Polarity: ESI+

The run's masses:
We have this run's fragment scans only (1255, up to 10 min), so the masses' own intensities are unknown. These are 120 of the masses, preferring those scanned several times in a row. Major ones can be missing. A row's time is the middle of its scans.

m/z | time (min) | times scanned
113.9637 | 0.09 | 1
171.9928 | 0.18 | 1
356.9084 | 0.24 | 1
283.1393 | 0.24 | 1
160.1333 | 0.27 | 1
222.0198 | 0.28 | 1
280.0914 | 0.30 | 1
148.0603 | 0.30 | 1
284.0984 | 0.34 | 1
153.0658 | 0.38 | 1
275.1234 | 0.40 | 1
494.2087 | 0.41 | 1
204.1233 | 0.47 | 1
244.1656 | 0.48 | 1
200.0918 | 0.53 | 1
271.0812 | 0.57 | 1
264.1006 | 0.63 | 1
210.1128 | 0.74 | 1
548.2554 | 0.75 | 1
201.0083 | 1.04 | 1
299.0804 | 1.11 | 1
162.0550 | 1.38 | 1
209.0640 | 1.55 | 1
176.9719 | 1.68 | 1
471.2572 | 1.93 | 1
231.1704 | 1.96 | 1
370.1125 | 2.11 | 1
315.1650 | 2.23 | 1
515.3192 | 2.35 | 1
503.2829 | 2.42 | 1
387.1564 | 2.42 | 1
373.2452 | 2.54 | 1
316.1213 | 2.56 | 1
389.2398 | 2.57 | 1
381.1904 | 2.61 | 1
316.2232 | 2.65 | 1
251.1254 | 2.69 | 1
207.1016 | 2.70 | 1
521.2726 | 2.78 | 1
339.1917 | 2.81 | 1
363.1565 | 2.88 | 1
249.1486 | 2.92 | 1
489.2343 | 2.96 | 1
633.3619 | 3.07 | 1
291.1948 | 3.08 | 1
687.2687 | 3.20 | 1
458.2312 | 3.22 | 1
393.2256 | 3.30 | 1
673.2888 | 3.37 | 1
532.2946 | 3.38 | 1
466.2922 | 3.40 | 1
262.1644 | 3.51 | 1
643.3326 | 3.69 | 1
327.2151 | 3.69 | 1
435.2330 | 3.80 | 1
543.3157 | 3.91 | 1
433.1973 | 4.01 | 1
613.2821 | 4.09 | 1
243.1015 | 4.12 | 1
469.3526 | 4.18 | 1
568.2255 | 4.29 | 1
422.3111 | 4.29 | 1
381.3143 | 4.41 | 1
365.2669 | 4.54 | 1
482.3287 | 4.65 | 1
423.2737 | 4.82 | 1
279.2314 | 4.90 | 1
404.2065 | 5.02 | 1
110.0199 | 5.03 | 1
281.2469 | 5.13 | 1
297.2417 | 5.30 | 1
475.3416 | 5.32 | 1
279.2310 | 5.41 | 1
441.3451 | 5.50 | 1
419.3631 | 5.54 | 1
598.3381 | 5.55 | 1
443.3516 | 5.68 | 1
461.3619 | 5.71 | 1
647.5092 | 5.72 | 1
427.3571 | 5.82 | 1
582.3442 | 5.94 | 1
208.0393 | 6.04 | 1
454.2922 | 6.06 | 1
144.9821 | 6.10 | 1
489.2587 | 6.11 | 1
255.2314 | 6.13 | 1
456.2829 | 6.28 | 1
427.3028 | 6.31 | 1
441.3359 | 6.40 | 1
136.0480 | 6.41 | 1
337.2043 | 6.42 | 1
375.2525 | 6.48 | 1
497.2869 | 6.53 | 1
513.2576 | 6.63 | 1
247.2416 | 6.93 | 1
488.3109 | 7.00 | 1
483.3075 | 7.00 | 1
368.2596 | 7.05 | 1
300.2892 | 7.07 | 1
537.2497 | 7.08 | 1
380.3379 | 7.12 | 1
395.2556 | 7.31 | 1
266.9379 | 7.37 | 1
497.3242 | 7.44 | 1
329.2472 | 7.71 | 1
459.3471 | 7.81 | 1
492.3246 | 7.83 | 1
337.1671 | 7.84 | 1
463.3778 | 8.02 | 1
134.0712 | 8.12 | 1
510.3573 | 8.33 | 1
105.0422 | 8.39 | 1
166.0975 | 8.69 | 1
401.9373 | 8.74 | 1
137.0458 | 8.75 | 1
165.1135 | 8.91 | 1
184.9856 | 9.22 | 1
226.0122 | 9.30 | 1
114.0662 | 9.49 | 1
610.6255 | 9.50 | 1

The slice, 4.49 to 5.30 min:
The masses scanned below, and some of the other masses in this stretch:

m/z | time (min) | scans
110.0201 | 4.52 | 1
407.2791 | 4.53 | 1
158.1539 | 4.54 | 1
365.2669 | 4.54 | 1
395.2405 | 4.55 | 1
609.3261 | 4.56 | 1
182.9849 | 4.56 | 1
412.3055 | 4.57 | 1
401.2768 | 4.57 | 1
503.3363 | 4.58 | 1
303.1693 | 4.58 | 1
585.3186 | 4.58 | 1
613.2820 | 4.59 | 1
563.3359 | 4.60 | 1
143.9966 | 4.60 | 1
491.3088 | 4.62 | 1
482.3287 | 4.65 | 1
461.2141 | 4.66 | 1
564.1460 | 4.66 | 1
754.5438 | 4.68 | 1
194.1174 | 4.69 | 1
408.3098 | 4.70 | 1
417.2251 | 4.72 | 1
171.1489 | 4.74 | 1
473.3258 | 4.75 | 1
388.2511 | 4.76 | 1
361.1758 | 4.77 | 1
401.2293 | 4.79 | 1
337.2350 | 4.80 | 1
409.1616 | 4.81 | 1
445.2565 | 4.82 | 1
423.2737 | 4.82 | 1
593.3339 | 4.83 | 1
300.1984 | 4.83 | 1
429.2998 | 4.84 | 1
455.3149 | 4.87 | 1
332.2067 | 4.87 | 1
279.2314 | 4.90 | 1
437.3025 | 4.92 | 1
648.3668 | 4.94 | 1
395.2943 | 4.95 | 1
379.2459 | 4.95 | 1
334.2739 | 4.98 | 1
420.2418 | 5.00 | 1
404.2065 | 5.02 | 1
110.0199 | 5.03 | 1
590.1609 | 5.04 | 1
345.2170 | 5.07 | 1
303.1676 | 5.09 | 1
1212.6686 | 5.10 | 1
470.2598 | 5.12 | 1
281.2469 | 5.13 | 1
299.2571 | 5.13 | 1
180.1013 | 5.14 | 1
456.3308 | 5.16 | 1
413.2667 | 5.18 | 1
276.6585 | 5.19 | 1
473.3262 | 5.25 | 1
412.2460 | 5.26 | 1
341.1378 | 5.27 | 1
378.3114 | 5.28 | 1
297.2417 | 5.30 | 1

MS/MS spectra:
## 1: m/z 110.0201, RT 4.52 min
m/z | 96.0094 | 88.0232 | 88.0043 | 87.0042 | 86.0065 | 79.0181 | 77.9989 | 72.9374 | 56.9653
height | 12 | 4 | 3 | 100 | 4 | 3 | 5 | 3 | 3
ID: Reads as inorganic or metal-containing ion. A better scan would help confirm this.

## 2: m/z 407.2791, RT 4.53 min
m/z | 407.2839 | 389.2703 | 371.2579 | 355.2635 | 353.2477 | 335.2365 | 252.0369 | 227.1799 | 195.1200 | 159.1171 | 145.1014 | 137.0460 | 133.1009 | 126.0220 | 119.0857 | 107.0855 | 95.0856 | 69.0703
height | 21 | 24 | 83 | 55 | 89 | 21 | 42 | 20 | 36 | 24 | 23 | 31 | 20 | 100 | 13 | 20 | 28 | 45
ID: Fragments: 389.2703 C24H37O4+, 371.2579 C24H35O3+, 353.2477 C24H33O2+, 159.1171 C12H15+, 95.0856 C7H11+, 69.0703 C5H9+. Likely formula C24H38O5 ([M+H]+, ion C24H39O5+). Likely class: Steroids and steroid derivatives.

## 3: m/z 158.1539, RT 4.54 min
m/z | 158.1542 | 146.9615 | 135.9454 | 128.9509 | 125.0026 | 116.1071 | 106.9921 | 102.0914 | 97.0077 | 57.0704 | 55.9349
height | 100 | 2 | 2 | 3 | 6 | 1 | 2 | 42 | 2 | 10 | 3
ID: Peaks explained: 102.0914 C5H12NO+, 57.0704 C4H9+. Likely formula C9H19NO ([M+H]+, ion C9H20NO+).
Possible structures for C9H19NO [M+H]+ (probability):
- 6% 3-methyl-N-(2-methylpropyl)butanamide, CC(C)CNC(=O)CC(C)C
- 6% N-(2-methylpropyl)pentanamide, CCCCC(=O)NCC(C)C
- 5% N,N-dibutylformamide, CCCCN(C=O)CCCC
- 83% not listed

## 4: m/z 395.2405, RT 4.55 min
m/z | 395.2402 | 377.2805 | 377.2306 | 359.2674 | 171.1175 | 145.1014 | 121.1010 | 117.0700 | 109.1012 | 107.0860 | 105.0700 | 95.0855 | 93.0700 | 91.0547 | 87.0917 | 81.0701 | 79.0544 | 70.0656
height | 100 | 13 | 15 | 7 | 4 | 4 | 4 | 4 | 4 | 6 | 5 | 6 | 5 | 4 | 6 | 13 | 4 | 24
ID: Precursor loses H2O to 377.2306. By mass alone: 107.0860 C8H11+, 95.0855 C7H11+, 87.0917 C4H11N2+, 81.0701 C6H9+, 70.0656 C4H8N+.

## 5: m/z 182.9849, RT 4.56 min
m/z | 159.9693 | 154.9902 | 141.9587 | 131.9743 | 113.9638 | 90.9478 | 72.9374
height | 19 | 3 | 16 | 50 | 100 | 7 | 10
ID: Reads as inorganic or metal-containing ion.

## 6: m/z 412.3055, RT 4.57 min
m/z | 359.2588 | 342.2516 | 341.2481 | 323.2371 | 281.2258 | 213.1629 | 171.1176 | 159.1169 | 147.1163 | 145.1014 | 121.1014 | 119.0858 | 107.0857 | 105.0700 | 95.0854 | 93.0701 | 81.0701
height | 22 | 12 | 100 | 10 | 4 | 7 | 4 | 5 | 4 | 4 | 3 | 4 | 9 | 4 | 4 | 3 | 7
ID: [M+NH4]+ of C23H38O5; best candidate, uncertain: Norcholic acid, CC(CC(=O)O)C1CCC2C3C(O)CC4CC(O)CCC4(C)C3CC(O)C12C. Likely class: Steroids and steroid derivatives.
Possible structures for C23H38O5 [M+NH4]+ (probability):
- 52% Norcholic acid, CC(CC(=O)O)C1CCC2C3C(O)CC4CC(O)CCC4(C)C3CC(O)C12C
- 8% CC(CCC(=O)O)C1CCC2C1C(O)CC1C2C(O)CC2CC(O)CCC21C
- 5% CC(CCC(=O)O)C1CCC2C3C(O)CC4CC(O)CCC4C3CC(O)C12C
- 4% Noravicholic acid, CC(CC(=O)O)C1C(O)CC2C3C(O)CC4CC(O)CCC4(C)C3CCC21C
- 4% CC(CCC(=O)O)C1C(O)CC2C1CCC1C2C(O)CC2CC(O)CCC21C
- 27% not listed

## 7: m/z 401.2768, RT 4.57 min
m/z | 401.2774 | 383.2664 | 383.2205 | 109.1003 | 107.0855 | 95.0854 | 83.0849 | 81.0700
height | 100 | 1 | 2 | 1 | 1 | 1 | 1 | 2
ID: Likely formula C22H38N2O3 ([M+Na]+, ion C22H38N2NaO3+). Another ion of the same compound would help confirm this.

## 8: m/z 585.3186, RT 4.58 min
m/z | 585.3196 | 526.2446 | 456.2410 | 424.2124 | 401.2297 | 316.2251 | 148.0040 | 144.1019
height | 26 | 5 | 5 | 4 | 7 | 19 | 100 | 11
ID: Tentative composition C27H50N2NaO8S+.
Possible structures for C27H50N2O8S [M+Na]+ (probability):
- 15% C[N+](C)(C)CC(CC(=O)[O-])OC(=O)CCCCCCCC=CCCCCCCCC(=O)NCCS(=O)(=O)O (in silico)
- 85% not listed

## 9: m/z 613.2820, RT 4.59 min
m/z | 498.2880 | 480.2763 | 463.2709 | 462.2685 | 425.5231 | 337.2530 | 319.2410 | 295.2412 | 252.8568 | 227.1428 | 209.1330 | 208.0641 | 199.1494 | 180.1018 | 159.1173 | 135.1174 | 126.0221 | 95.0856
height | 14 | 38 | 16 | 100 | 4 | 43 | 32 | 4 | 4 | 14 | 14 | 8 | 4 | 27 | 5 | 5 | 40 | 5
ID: [M+NH4]+ of C26H45NO10S2; a weak lead is 3-Sulfocholyltaurine, CC(CCC(=O)NCCS(=O)(=O)O)C1CCC2C3C(O)CC4CC(OS(=O)(=O)O)CCC4(C)C3CC(O)C12C or something close to it. Likely class: Steroids and steroid derivatives.
Possible structures for C26H45NO10S2 [M+NH4]+ (probability):
- 28% 3-Sulfocholyltaurine, CC(CCC(=O)NCCS(=O)(=O)O)C1CCC2C3C(O)CC4CC(OS(=O)(=O)O)CCC4(C)C3CC(O)C12C
- 14% CC(CCC(=O)NCCS(=O)(=O)O)C1CCC2C3C(OS(=O)(=O)O)CC4CC(O)CCC4(C)C3CC(O)C12C
- 3% CC(CCC(=O)NCCS(=O)(=O)O)C1CCC2C3C(O)CC4CC(O)CCC4(C)C3CC(OS(=O)(=O)O)C12C (in silico)
- 55% not listed

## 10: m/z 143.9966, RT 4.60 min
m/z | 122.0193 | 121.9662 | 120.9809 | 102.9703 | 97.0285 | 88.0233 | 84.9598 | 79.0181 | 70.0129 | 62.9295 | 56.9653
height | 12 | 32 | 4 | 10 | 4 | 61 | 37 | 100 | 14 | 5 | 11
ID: Reads as inorganic or metal-containing ion. A better scan would help confirm this.

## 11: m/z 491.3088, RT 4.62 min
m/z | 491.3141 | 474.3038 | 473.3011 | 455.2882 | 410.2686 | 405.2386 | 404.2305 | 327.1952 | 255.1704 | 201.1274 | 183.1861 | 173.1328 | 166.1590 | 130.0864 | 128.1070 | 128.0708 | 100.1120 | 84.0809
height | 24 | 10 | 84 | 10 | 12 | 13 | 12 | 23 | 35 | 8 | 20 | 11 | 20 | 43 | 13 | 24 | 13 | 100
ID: Tentative composition C27H43N2O6+.

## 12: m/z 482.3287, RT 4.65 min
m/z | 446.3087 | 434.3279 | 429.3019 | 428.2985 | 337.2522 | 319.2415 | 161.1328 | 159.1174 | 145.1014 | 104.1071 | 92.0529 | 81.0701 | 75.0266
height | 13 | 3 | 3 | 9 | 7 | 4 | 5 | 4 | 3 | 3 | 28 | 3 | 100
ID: [M+H]+ of C27H47NO4S; best candidate, uncertain: CSCCNC(=O)CCC(C)C1CCC2C3C(O)C(O)C4CC(O)CCC4(C)C3CCC12C. Likely class: Steroids and steroid derivatives.
Possible structures for C27H47NO4S [M+H]+ (probability):
- 58% CSCCNC(=O)CCC(C)C1CCC2C3C(O)C(O)C4CC(O)CCC4(C)C3CCC12C
- 17% CSCCNC(=O)CCC(C)C1CCC2C3C(O)CC4CC(O)CCC4(C)C3CC(O)C12C
- 25% not listed

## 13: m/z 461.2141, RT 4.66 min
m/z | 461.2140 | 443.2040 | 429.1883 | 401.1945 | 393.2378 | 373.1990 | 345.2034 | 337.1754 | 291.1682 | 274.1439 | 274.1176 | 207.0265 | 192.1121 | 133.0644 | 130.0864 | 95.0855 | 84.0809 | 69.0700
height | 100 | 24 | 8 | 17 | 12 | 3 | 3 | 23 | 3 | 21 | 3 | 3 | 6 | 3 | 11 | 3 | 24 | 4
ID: Precursor loses H2O to 443.2040, CH4O to 429.1883, C2H4O2 to 401.1945. By mass alone: 130.0864 C6H12NO2+, 95.0855 C7H11+, 84.0809 C5H10N+, 69.0700 C5H9+.

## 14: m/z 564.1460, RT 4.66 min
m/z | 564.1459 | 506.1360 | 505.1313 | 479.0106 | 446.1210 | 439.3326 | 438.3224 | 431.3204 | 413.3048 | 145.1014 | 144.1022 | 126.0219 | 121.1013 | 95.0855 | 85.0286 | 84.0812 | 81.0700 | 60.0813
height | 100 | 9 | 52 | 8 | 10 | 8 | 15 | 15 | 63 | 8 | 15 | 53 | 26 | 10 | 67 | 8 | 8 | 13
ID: By mass alone: 144.1022 C7H14NO2+, 121.1013 C9H13+, 95.0855 C7H11+, 85.0286 C4H5O2+, 60.0813 C3H10N+.

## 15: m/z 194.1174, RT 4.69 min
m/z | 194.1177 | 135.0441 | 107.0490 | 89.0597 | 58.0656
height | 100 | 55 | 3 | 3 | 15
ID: [M]+ of C11H16NO2; best candidate, uncertain: (4-carboxyphenyl)methyl-trimethylazanium, C[N+](C)(C)Cc1ccc(C(=O)O)cc1.
Possible structures for C11H16NO2 [M]+ (probability):
- 58% (4-carboxyphenyl)methyl-trimethylazanium, C[N+](C)(C)Cc1ccc(C(=O)O)cc1
- 6% (3-carboxyphenyl)methyl-trimethylazanium, C[N+](C)(C)Cc1cccc(C(=O)O)c1
- 36% not listed

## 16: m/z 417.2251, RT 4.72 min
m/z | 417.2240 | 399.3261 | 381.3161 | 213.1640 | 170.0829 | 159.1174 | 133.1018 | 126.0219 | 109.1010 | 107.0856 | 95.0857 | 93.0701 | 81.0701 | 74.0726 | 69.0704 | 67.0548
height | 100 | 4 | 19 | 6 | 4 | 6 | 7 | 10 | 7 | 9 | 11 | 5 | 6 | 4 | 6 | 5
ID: Likely formula C22H34O6 ([M+Na]+, ion C22H34NaO6+). A better scan would help confirm this.

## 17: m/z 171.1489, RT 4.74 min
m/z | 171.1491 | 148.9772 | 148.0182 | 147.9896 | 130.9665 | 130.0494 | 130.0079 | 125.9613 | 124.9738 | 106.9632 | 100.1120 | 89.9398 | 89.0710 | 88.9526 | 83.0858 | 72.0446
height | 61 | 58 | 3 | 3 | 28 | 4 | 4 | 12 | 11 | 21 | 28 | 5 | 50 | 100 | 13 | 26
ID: Likely formula C9H18N2O ([M+H]+, ion C9H19N2O+). Much of the strong signal is not assigned to this ion.

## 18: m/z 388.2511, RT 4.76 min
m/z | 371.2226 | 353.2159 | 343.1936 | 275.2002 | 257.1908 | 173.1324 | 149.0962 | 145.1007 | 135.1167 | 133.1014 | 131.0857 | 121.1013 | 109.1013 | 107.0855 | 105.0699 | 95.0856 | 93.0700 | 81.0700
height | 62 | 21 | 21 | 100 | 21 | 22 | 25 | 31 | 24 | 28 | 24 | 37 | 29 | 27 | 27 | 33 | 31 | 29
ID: Likely formula C20H34O4S ([M+NH4]+, ion C20H38NO4S+).

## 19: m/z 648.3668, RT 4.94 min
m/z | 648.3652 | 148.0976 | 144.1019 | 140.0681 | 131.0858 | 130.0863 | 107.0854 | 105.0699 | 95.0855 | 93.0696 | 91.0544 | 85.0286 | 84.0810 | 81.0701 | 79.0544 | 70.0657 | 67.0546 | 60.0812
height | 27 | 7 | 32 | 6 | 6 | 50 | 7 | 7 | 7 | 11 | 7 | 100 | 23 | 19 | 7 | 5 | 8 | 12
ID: Candidate ion formulas, none certain: C42H50NO5+, score 0.10. By mass alone: 144.1019 C7H14NO2+, 130.0863 C6H12NO2+, 85.0286 C4H5O2+, 84.0810 C5H10N+, 81.0701 C6H9+.

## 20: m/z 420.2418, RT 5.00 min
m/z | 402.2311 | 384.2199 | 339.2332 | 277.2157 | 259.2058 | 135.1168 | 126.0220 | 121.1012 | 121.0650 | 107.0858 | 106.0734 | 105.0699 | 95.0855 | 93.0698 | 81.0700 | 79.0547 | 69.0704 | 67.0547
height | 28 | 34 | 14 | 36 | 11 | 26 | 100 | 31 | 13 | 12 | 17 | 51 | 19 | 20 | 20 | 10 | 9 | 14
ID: Assigned ions: 126.0220 C2H8NO3S+, 105.0699 C8H9+. Likely formula C20H37NO6S ([M+H]+, ion C20H38NO6S+).

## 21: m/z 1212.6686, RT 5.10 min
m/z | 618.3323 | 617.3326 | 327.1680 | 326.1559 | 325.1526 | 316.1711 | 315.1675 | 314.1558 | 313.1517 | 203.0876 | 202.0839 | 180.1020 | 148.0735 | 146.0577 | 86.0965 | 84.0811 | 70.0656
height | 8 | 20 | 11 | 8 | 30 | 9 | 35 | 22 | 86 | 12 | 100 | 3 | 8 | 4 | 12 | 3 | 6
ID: By mass alone: 86.0965 C5H12N+, 70.0656 C4H8N+.

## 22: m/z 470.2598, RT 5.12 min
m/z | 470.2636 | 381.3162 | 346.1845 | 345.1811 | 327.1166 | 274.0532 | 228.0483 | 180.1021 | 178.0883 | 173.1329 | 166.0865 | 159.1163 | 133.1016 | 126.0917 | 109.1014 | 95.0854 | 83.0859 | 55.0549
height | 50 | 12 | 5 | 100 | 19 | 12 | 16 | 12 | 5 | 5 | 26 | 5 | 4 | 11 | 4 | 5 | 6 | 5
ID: By mass alone: 126.0917 C7H12NO+, 83.0859 C6H11+, 55.0549 C4H7+.

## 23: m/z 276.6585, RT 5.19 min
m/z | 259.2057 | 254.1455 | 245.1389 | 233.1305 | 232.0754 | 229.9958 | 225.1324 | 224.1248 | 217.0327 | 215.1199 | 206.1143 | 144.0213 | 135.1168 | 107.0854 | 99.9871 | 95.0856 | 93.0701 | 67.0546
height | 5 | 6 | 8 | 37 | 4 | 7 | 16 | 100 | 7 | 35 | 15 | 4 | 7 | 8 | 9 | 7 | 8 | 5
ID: By mass alone: 67.0546 C5H7+.

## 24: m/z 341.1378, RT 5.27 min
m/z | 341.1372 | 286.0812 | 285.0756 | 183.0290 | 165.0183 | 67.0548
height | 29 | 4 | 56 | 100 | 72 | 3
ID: [M+H]+ of C20H20O5; best candidate, uncertain: 8-Prenylnaringenin, CC(C)=CCc1c(O)cc(O)c2c1OC(c1ccc(O)cc1)CC2=O. Likely class: Flavonoids.
Possible structures for C20H20O5 [M+H]+ (probability):
- 51% 8-Prenylnaringenin, CC(C)=CCc1c(O)cc(O)c2c1OC(c1ccc(O)cc1)CC2=O
- 21% 6-Prenylnaringenin, CC(C)=CCc1c(O)cc2c(c1O)C(=O)CC(c1ccc(O)cc1)O2
- 28% not listed

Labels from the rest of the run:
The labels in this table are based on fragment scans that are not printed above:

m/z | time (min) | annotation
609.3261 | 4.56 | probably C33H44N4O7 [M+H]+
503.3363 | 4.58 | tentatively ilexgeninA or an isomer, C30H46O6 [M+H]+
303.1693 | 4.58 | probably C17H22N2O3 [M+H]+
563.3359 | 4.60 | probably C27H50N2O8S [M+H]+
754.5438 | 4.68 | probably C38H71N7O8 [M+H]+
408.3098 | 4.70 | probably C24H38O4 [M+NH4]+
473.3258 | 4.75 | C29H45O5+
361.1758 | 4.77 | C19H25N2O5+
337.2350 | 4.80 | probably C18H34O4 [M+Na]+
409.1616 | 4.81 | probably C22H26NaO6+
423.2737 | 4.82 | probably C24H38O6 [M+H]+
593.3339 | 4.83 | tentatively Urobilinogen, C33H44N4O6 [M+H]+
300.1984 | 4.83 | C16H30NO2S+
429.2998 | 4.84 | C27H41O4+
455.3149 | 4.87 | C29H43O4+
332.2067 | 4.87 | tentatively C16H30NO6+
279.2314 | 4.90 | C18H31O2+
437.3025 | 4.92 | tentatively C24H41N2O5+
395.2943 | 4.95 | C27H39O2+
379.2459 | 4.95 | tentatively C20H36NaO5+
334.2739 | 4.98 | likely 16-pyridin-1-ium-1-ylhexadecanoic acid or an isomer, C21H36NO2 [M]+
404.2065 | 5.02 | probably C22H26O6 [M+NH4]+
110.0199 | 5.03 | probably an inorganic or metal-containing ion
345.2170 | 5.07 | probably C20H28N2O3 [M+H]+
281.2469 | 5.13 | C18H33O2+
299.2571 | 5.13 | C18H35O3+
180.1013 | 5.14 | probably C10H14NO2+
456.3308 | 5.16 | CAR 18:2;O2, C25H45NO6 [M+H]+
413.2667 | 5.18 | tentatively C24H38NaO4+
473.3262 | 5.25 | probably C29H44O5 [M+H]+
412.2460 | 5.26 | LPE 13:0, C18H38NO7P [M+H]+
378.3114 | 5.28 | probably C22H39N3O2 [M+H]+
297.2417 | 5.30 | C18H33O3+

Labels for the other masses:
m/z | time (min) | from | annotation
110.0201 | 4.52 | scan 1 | probably an inorganic or metal-containing ion
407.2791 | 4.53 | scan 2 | probably C24H38O5 [M+H]+
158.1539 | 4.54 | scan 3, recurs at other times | probably C9H19NO [M+H]+ (perhaps background, or a peak's tail)
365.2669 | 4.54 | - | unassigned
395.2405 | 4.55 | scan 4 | unassigned
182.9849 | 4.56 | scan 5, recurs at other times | probably an inorganic or metal-containing ion (perhaps background, or a peak's tail)
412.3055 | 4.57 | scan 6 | tentatively Norcholic acid, C23H38O5 [M+NH4]+
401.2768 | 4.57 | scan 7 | probably C22H38N2O3 [M+Na]+
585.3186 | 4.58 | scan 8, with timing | probably [M+Na]+ of the molecule that gives 563.3359 (C27H50N2O8S)
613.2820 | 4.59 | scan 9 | tentatively 3-Sulfocholyltaurine or an isomer, C26H45NO10S2 [M+NH4]+
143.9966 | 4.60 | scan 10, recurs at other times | probably an inorganic or metal-containing ion (perhaps background, or a peak's tail)
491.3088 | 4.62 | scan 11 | tentatively C27H43N2O6+
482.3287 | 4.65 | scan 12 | tentatively CSCCNC(=O)CCC(C)C1CCC2C3C(O)C(O)C4CC(O)CCC4(C)C3CCC12C, C27H47NO4S [M+H]+
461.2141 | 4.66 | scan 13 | unassigned
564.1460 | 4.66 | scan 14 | unassigned
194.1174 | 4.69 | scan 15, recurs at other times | tentatively (4-carboxyphenyl)methyl-trimethylazanium, C11H16NO2 [M]+, usually a lab contaminant (perhaps background, or a peak's tail)
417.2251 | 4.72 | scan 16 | probably C22H34O6 [M+Na]+
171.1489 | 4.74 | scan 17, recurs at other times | probably C9H18N2O [M+H]+ (the spectrum may be mixed) (perhaps background, or a peak's tail)
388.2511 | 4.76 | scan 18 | probably C20H34O4S [M+NH4]+
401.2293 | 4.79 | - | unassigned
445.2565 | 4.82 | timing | probably [M+Na]+ of the molecule that gives 423.2737 (C24H38O6)
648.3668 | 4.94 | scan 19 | unassigned
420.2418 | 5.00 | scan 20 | probably C20H37NO6S [M+H]+
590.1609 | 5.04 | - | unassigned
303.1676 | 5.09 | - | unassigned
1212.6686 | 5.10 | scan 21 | unassigned
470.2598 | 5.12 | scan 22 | unassigned
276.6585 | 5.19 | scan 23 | unassigned
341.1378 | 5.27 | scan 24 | tentatively 8-Prenylnaringenin, C20H20O5 [M+H]+

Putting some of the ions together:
- At 4.60 min, 2 masses probably come from one molecule, C27H50N2O8S: 563.3359 [M+H]+ and 585.3186 [M+Na]+.
- At 4.82 min, 2 masses probably come from one molecule, C24H38O6: 423.2737 [M+H]+ and 445.2565 [M+Na]+.